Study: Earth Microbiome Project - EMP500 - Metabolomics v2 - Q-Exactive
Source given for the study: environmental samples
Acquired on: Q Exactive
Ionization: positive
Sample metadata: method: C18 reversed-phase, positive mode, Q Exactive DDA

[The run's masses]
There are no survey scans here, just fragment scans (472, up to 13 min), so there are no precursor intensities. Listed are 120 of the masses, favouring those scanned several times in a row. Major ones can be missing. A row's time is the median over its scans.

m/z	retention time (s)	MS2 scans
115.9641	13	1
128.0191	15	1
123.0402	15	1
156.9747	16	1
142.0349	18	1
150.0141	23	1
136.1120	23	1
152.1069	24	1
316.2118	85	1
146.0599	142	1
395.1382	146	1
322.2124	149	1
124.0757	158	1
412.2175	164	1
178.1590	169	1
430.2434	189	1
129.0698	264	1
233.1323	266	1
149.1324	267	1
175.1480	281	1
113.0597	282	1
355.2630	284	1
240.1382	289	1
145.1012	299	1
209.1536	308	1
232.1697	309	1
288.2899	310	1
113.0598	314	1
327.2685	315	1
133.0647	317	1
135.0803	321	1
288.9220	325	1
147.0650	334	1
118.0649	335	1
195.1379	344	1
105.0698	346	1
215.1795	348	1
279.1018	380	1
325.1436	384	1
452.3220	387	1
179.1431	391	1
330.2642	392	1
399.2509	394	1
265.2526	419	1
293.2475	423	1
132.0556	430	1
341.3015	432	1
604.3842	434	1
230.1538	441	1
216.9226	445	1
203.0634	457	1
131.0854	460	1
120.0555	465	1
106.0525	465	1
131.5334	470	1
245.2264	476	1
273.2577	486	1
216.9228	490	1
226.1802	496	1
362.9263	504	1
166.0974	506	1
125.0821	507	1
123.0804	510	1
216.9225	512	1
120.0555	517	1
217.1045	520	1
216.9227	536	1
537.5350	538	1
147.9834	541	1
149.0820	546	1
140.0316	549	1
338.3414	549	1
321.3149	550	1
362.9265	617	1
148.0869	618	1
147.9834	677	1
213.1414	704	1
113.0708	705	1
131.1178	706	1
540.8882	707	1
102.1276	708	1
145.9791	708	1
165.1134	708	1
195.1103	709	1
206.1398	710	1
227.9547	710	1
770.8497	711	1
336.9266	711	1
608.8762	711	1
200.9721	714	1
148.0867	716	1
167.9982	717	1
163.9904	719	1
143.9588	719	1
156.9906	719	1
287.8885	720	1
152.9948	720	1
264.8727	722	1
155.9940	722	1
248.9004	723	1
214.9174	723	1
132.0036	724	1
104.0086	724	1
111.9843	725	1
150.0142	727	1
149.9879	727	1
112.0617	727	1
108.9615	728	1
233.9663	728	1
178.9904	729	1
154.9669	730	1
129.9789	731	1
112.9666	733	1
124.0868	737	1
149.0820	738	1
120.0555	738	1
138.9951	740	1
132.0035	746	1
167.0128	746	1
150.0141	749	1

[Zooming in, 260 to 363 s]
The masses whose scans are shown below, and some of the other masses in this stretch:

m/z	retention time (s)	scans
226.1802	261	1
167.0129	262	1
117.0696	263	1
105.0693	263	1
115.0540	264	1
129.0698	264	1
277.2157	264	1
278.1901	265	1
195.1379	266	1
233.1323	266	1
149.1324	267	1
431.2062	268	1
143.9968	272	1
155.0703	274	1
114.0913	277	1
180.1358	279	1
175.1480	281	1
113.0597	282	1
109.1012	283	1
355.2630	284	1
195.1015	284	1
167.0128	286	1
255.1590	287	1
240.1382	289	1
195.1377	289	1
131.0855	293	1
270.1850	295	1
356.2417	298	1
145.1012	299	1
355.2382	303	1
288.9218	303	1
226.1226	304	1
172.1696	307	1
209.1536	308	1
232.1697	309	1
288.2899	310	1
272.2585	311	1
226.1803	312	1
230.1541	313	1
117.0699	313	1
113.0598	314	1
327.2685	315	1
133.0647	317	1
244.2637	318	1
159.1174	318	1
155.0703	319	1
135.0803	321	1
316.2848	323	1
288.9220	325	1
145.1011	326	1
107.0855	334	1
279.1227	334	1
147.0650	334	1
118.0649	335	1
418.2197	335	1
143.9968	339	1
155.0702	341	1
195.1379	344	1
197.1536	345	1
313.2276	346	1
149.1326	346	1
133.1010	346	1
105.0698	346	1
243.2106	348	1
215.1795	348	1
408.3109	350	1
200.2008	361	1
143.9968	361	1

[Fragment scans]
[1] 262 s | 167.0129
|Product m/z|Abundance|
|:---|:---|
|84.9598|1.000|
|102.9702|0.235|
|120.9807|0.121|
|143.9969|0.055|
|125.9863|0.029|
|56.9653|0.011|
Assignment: Likely inorganic or metal-containing ion. Estimated probability 0.80.

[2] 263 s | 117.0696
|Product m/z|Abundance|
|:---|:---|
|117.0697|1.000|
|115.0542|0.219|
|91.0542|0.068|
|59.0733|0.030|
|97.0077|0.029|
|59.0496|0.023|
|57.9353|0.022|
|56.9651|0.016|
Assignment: The ion is C9H9+.

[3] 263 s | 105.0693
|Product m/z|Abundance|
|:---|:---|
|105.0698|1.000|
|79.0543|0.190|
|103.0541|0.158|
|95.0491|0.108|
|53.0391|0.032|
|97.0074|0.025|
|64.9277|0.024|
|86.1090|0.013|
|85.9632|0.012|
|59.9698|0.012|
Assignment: The ion is C8H9+.

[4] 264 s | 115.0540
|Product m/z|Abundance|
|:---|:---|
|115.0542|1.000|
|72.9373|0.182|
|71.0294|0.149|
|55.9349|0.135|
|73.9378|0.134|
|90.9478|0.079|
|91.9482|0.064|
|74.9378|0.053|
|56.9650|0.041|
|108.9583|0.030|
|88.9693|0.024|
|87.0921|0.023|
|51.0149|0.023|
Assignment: Likely inorganic or metal-containing ion. This scan alone may not settle the call. Estimated probability 0.78.

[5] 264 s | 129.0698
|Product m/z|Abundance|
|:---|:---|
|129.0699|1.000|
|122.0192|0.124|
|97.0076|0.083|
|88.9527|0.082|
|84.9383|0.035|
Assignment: Ion formula probably C10H9+.

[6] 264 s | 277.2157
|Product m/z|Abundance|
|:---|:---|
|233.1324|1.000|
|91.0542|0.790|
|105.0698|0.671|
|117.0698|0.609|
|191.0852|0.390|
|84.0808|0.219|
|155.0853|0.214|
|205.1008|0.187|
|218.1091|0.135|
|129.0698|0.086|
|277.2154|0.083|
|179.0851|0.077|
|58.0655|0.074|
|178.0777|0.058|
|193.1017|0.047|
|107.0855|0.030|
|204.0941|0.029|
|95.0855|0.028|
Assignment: By mass alone: 117.0698 C9H9+, 105.0698 C8H9+, 91.0542 C7H7+, 84.0808 C5H10N+, 58.0655 C3H8N+. Commonly read as 91.0542 (benzyl or tropylium), 84.0808 (lysine or pipecolate immonium), though other structures fit.

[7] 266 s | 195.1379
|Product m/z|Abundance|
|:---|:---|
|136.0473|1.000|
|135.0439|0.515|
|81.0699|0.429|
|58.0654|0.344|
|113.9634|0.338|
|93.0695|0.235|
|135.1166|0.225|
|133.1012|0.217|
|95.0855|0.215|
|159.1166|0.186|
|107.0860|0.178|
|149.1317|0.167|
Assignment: The ion is C12H19O2+.

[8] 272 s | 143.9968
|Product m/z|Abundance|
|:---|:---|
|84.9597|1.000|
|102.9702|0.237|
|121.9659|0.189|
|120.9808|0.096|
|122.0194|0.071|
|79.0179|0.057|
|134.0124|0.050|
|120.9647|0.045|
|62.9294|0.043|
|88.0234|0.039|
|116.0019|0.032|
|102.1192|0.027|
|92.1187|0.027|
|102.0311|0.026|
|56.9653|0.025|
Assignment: Likely inorganic or metal-containing ion. Estimated probability 0.80.

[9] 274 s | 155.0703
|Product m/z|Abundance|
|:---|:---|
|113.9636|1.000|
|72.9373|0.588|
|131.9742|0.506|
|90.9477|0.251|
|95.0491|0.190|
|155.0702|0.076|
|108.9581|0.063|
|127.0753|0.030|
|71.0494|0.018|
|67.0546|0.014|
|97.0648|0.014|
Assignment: The ion is C8H11O3+. Some main peaks are unassigned, so the spectrum may be mixed.

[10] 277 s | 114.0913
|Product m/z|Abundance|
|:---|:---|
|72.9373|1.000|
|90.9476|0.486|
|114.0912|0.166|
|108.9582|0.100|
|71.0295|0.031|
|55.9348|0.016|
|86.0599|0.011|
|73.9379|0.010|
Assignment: Ion formula probably C6H12NO+. Some main peaks are unassigned, so the spectrum may be mixed.

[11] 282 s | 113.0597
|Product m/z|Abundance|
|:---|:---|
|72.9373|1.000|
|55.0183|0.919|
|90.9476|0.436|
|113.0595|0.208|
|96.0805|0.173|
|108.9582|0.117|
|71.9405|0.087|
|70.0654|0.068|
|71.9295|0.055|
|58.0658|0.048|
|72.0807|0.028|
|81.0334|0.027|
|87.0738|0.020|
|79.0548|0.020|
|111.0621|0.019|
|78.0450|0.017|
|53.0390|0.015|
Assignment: The ion is C6H9O2+. This scan alone may not settle the call. Some main peaks are unassigned, so the spectrum may be mixed.

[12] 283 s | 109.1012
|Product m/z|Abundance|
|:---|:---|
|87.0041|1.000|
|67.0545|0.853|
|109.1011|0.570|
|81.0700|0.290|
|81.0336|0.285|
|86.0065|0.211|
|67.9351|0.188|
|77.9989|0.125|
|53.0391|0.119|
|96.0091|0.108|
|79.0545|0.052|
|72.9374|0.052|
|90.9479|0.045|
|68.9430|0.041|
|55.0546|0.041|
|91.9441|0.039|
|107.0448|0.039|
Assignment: The ion is C8H13+.

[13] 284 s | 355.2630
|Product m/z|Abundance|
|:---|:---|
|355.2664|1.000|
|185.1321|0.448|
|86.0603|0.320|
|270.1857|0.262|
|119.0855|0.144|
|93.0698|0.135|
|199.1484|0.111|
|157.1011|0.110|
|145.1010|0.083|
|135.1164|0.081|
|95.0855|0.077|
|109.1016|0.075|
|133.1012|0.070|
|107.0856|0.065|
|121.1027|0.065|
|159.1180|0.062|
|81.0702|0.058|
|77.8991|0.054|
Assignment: By mass alone: 157.1011 C12H13+, 145.1010 C11H13+, 135.1164 C10H15+, 133.1012 C10H13+, 119.0855 C9H11+, 109.1016 C8H13+, 107.0856 C8H11+, 95.0855 C7H11+, 93.0698 C7H9+, 86.0603 C4H8NO+, 81.0702 C6H9+.

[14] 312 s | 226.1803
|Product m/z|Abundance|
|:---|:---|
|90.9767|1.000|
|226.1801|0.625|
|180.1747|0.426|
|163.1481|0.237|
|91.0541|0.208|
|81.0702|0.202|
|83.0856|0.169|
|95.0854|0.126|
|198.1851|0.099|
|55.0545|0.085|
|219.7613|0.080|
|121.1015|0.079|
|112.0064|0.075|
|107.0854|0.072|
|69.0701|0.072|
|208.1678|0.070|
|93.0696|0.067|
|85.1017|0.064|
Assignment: Ion formula probably C13H24NO2+. Estimated probability 0.88.
Peak formulas, by exact mass: 226.1801 C13H24NO2+ (precursor); 198.1851 C12H24NO+ (loss of CO); 180.1747 C12H22N+ (loss of CH2O2); 163.1481 C12H19+ (loss of CH5NO2); 121.1015 C9H13+; 107.0854 C8H11+; 95.0854 C7H11+; 93.0696 C7H9+; 91.0541 C7H7+; 85.1017 C6H13+; 83.0856 C6H11+; 81.0702 C6H9+; 69.0701 C5H9+; 55.0545 C4H7+

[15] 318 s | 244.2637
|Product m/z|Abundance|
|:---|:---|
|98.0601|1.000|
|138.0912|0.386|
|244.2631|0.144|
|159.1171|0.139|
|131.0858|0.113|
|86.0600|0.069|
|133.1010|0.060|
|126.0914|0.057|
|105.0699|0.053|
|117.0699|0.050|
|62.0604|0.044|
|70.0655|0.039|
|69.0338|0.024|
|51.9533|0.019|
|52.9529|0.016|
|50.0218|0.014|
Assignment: Ion formula probably C15H34NO+.

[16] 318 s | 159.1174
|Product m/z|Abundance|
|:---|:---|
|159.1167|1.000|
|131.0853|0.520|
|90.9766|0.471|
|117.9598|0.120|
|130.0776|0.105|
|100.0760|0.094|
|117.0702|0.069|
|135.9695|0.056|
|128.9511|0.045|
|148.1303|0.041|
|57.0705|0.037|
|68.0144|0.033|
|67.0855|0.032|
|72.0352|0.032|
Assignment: The ion is C12H15+. This scan alone may not settle the call.

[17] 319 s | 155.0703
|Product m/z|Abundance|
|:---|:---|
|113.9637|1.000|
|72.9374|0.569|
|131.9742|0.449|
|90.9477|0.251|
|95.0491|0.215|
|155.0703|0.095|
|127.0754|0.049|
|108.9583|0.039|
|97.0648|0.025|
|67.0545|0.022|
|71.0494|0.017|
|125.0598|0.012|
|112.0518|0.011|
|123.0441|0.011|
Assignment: The ion is C8H11O3+. Some main peaks are unassigned, so the spectrum may be mixed.

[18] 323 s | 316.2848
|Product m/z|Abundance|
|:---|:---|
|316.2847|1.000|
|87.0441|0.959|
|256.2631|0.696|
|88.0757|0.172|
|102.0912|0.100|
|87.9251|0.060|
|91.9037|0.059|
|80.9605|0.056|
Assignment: [M+H]+ of C18H37NO3; a weak lead is 2-[dodecyl(2-hydroxyethyl)amino]ethyl acetate, CCCCCCCCCCCCN(CCO)CCOC(C)=O or something close to it. Estimated probability 0.51.
Structure candidates for C18H37NO3 [M+H]+, most likely first: 2-[dodecyl(2-hydroxyethyl)amino]ethyl acetate, CCCCCCCCCCCCN(CCO)CCOC(C)=O (35%); not listed (65%)
Peak formulas, by exact mass: 316.2847 C18H38NO3+ (precursor); 256.2631 C16H34NO+ (loss of C2H4O2); 102.0912 C5H12NO+; 88.0757 C4H10NO+; 87.0441 C4H7O2+

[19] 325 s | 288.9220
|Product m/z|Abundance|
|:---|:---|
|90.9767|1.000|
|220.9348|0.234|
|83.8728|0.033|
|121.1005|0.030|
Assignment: Likely inorganic or metal-containing ion. Estimated probability 0.65.

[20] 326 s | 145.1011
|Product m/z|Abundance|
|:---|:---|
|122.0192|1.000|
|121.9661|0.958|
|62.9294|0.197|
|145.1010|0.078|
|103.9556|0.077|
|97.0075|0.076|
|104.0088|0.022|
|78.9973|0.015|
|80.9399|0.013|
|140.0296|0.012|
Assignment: The ion is C11H13+. This scan alone may not settle the call. Some main peaks are unassigned, so the spectrum may be mixed.

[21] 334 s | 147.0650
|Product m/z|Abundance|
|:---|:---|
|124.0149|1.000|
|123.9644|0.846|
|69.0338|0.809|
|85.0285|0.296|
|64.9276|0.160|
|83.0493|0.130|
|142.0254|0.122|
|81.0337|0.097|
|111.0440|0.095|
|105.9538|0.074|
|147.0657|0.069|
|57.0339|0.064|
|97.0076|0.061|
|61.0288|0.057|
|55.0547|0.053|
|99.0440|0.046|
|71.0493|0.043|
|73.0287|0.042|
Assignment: The ion is C6H11O4+. Some main peaks are unassigned, so the spectrum may be mixed.

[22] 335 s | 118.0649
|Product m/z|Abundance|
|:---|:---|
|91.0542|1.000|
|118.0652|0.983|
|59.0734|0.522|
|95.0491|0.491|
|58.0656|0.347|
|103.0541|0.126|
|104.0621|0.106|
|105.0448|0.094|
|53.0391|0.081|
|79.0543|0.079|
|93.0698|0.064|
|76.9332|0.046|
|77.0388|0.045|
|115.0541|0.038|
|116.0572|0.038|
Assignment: The ion is C8H8N+.

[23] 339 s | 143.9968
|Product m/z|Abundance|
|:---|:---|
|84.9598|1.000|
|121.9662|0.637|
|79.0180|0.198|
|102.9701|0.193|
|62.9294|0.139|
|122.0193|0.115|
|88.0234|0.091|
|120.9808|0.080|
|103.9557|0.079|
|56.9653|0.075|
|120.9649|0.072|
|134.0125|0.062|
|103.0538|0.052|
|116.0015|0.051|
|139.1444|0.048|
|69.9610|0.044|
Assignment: Likely inorganic or metal-containing ion. Estimated probability 0.80.

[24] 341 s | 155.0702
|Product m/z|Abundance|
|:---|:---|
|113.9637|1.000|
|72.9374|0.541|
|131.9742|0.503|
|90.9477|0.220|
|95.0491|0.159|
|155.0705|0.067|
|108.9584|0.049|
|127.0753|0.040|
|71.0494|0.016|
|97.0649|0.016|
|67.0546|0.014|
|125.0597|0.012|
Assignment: The ion is C8H11O3+. Some main peaks are unassigned, so the spectrum may be mixed.

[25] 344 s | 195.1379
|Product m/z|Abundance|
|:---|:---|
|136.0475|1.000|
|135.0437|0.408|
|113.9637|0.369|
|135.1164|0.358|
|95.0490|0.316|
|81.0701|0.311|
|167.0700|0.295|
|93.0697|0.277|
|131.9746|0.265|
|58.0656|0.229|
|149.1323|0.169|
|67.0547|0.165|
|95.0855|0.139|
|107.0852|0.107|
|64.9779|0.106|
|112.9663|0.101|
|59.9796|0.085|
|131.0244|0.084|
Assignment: Ion formula probably C12H19O2+.

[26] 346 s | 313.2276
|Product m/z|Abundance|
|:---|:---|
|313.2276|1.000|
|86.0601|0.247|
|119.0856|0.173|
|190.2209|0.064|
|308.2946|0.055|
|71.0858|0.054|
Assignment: Ion C20H29N2O+, likely [M+H]+ of C20H28N2O; structure open. This scan alone may not settle the call. Estimated probability 0.71.
Structure candidates for C20H28N2O [M+H]+, most likely first: CCCC12CN3CC(C)(CN(C1)C3c1ccc(CC)cc1)C2=O (35%); CCc1ccc(C2N3CC4(CC)CN2CC(CC)(C3)C4=O)cc1 (6%); not listed (59%)
Peak formulas, by exact mass: 313.2276 C20H29N2O+ (precursor); 119.0856 C9H11+; 86.0601 C4H8NO+; 71.0858 C5H11+

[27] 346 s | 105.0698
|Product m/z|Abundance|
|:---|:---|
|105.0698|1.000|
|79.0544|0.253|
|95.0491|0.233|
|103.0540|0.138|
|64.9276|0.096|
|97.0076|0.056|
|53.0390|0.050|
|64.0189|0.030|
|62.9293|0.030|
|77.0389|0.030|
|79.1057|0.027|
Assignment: The ion is C8H9+. This scan alone may not settle the call.

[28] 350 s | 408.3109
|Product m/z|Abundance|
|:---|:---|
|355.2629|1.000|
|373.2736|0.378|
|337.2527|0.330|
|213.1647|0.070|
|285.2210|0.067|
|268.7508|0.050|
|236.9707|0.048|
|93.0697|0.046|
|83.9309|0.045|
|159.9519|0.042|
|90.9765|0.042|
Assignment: Ion C24H42NO4+, likely [M+NH4]+ of C24H38O4; structure open. Estimated probability 0.95. Likely class: Steroids and steroid derivatives.
Structure candidates for C24H38O4 [M+NH4]+, most likely first: 12alpha-hydroxy-3-oxo-5beta-cholan-24-oate, CC(CCC(=O)O)C1CCC2C3CCC4CC(=O)CCC4(C)C3CC(O)C12C (28%); 7alpha-hydroxy-3-oxo-5beta-cholan-24-oate, CC(CCC(=O)O)C1CCC2C3C(O)CC4CC(=O)CCC4(C)C3CCC12C (21%); CC(CCC(=O)O)C1CCC2C3CC(=O)C4CC(O)CCC4(C)C3CCC12C (3%); not listed (48%)
Peak formulas, by exact mass: 373.2736 C24H37O3+ (loss of H2O + NH3); 355.2629 C24H35O2+ (loss of 2 H2O + NH3); 337.2527 C24H33O+; 93.0697 C7H9+

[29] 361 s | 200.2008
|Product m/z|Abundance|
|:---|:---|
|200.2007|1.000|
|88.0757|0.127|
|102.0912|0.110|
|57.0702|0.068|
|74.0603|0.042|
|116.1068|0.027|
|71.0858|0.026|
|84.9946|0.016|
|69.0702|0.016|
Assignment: Likely Dodecanamide, CCCCCCCCCCCC(N)=O or a close isomer (C12H25NO, [M+H]+). Estimated probability 0.75.
Peak formulas, by exact mass: 200.2007 C12H26NO+ (precursor); 116.1068 C6H14NO+ (loss of C6H12); 102.0912 C5H12NO+ (loss of C7H14); 88.0757 C4H10NO+; 74.0603 C3H8NO+; 71.0858 C5H11+; 69.0702 C5H9+; 57.0702 C4H9+

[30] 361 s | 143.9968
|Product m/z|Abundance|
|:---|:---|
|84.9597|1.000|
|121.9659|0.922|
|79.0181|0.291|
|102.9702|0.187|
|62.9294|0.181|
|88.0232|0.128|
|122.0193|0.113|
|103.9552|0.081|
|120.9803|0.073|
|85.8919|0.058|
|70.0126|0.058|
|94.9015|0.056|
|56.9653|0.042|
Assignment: Likely inorganic or metal-containing ion. Estimated probability 0.80.

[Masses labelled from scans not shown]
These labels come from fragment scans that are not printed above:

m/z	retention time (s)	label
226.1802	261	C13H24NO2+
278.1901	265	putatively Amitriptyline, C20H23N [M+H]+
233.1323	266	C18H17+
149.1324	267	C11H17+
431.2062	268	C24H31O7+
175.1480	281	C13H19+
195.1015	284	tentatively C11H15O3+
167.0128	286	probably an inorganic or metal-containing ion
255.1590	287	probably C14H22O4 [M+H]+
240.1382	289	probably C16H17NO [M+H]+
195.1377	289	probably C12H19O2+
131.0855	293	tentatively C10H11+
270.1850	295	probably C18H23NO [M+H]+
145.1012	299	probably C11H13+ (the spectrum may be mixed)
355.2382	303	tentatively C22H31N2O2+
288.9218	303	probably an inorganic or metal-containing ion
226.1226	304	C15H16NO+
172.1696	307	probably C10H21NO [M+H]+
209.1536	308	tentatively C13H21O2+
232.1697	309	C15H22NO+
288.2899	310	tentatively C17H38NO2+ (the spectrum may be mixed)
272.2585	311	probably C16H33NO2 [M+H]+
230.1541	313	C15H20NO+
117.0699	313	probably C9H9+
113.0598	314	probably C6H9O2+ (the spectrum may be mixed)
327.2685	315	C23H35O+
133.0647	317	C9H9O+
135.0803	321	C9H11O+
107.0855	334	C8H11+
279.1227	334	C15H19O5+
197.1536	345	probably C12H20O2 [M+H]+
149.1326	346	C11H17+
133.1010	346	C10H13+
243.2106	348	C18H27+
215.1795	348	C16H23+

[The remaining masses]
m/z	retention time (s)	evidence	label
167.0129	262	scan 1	probably an inorganic or metal-containing ion
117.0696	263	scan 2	probably C9H9+
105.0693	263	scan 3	probably C8H9+
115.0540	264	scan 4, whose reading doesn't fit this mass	no label
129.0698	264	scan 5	tentatively C10H9+
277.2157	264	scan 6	no label
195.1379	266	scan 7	probably C12H19O2+
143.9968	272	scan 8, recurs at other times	probably an inorganic or metal-containing ion (perhaps background, or a peak's tail)
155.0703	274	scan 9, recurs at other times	probably C8H11O3+ (the spectrum may be mixed) (perhaps background, or a peak's tail)
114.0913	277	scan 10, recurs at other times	tentatively C6H12NO+ (the spectrum may be mixed) (perhaps background, or a peak's tail)
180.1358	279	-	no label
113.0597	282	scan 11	probably C6H9O2+ (the spectrum may be mixed)
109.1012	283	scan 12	probably C8H13+
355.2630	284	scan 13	no label
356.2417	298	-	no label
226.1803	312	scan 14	tentatively C13H24NO2+
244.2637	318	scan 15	tentatively C15H34NO+
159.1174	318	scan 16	probably C12H15+
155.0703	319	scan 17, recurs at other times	probably C8H11O3+ (the spectrum may be mixed) (perhaps background, or a peak's tail)
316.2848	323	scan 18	tentatively 2-[dodecyl(2-hydroxyethyl)amino]ethyl acetate or an isomer, C18H37NO3 [M+H]+, usually a lab contaminant
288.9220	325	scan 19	probably an inorganic or metal-containing ion
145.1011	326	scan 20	probably C11H13+ (the spectrum may be mixed)
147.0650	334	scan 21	probably C6H11O4+ (the spectrum may be mixed)
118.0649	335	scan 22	probably C8H8N+
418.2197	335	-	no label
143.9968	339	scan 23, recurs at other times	probably an inorganic or metal-containing ion (perhaps background, or a peak's tail)
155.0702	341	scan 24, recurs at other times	probably C8H11O3+ (the spectrum may be mixed) (perhaps background, or a peak's tail)
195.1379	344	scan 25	tentatively C12H19O2+
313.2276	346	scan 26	probably C20H28N2O [M+H]+
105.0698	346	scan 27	probably C8H9+
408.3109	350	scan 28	probably C24H38O4 [M+NH4]+
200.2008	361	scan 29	likely Dodecanamide or an isomer, C12H25NO [M+H]+, usually a lab contaminant
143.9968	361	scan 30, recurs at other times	probably an inorganic or metal-containing ion (perhaps background, or a peak's tail)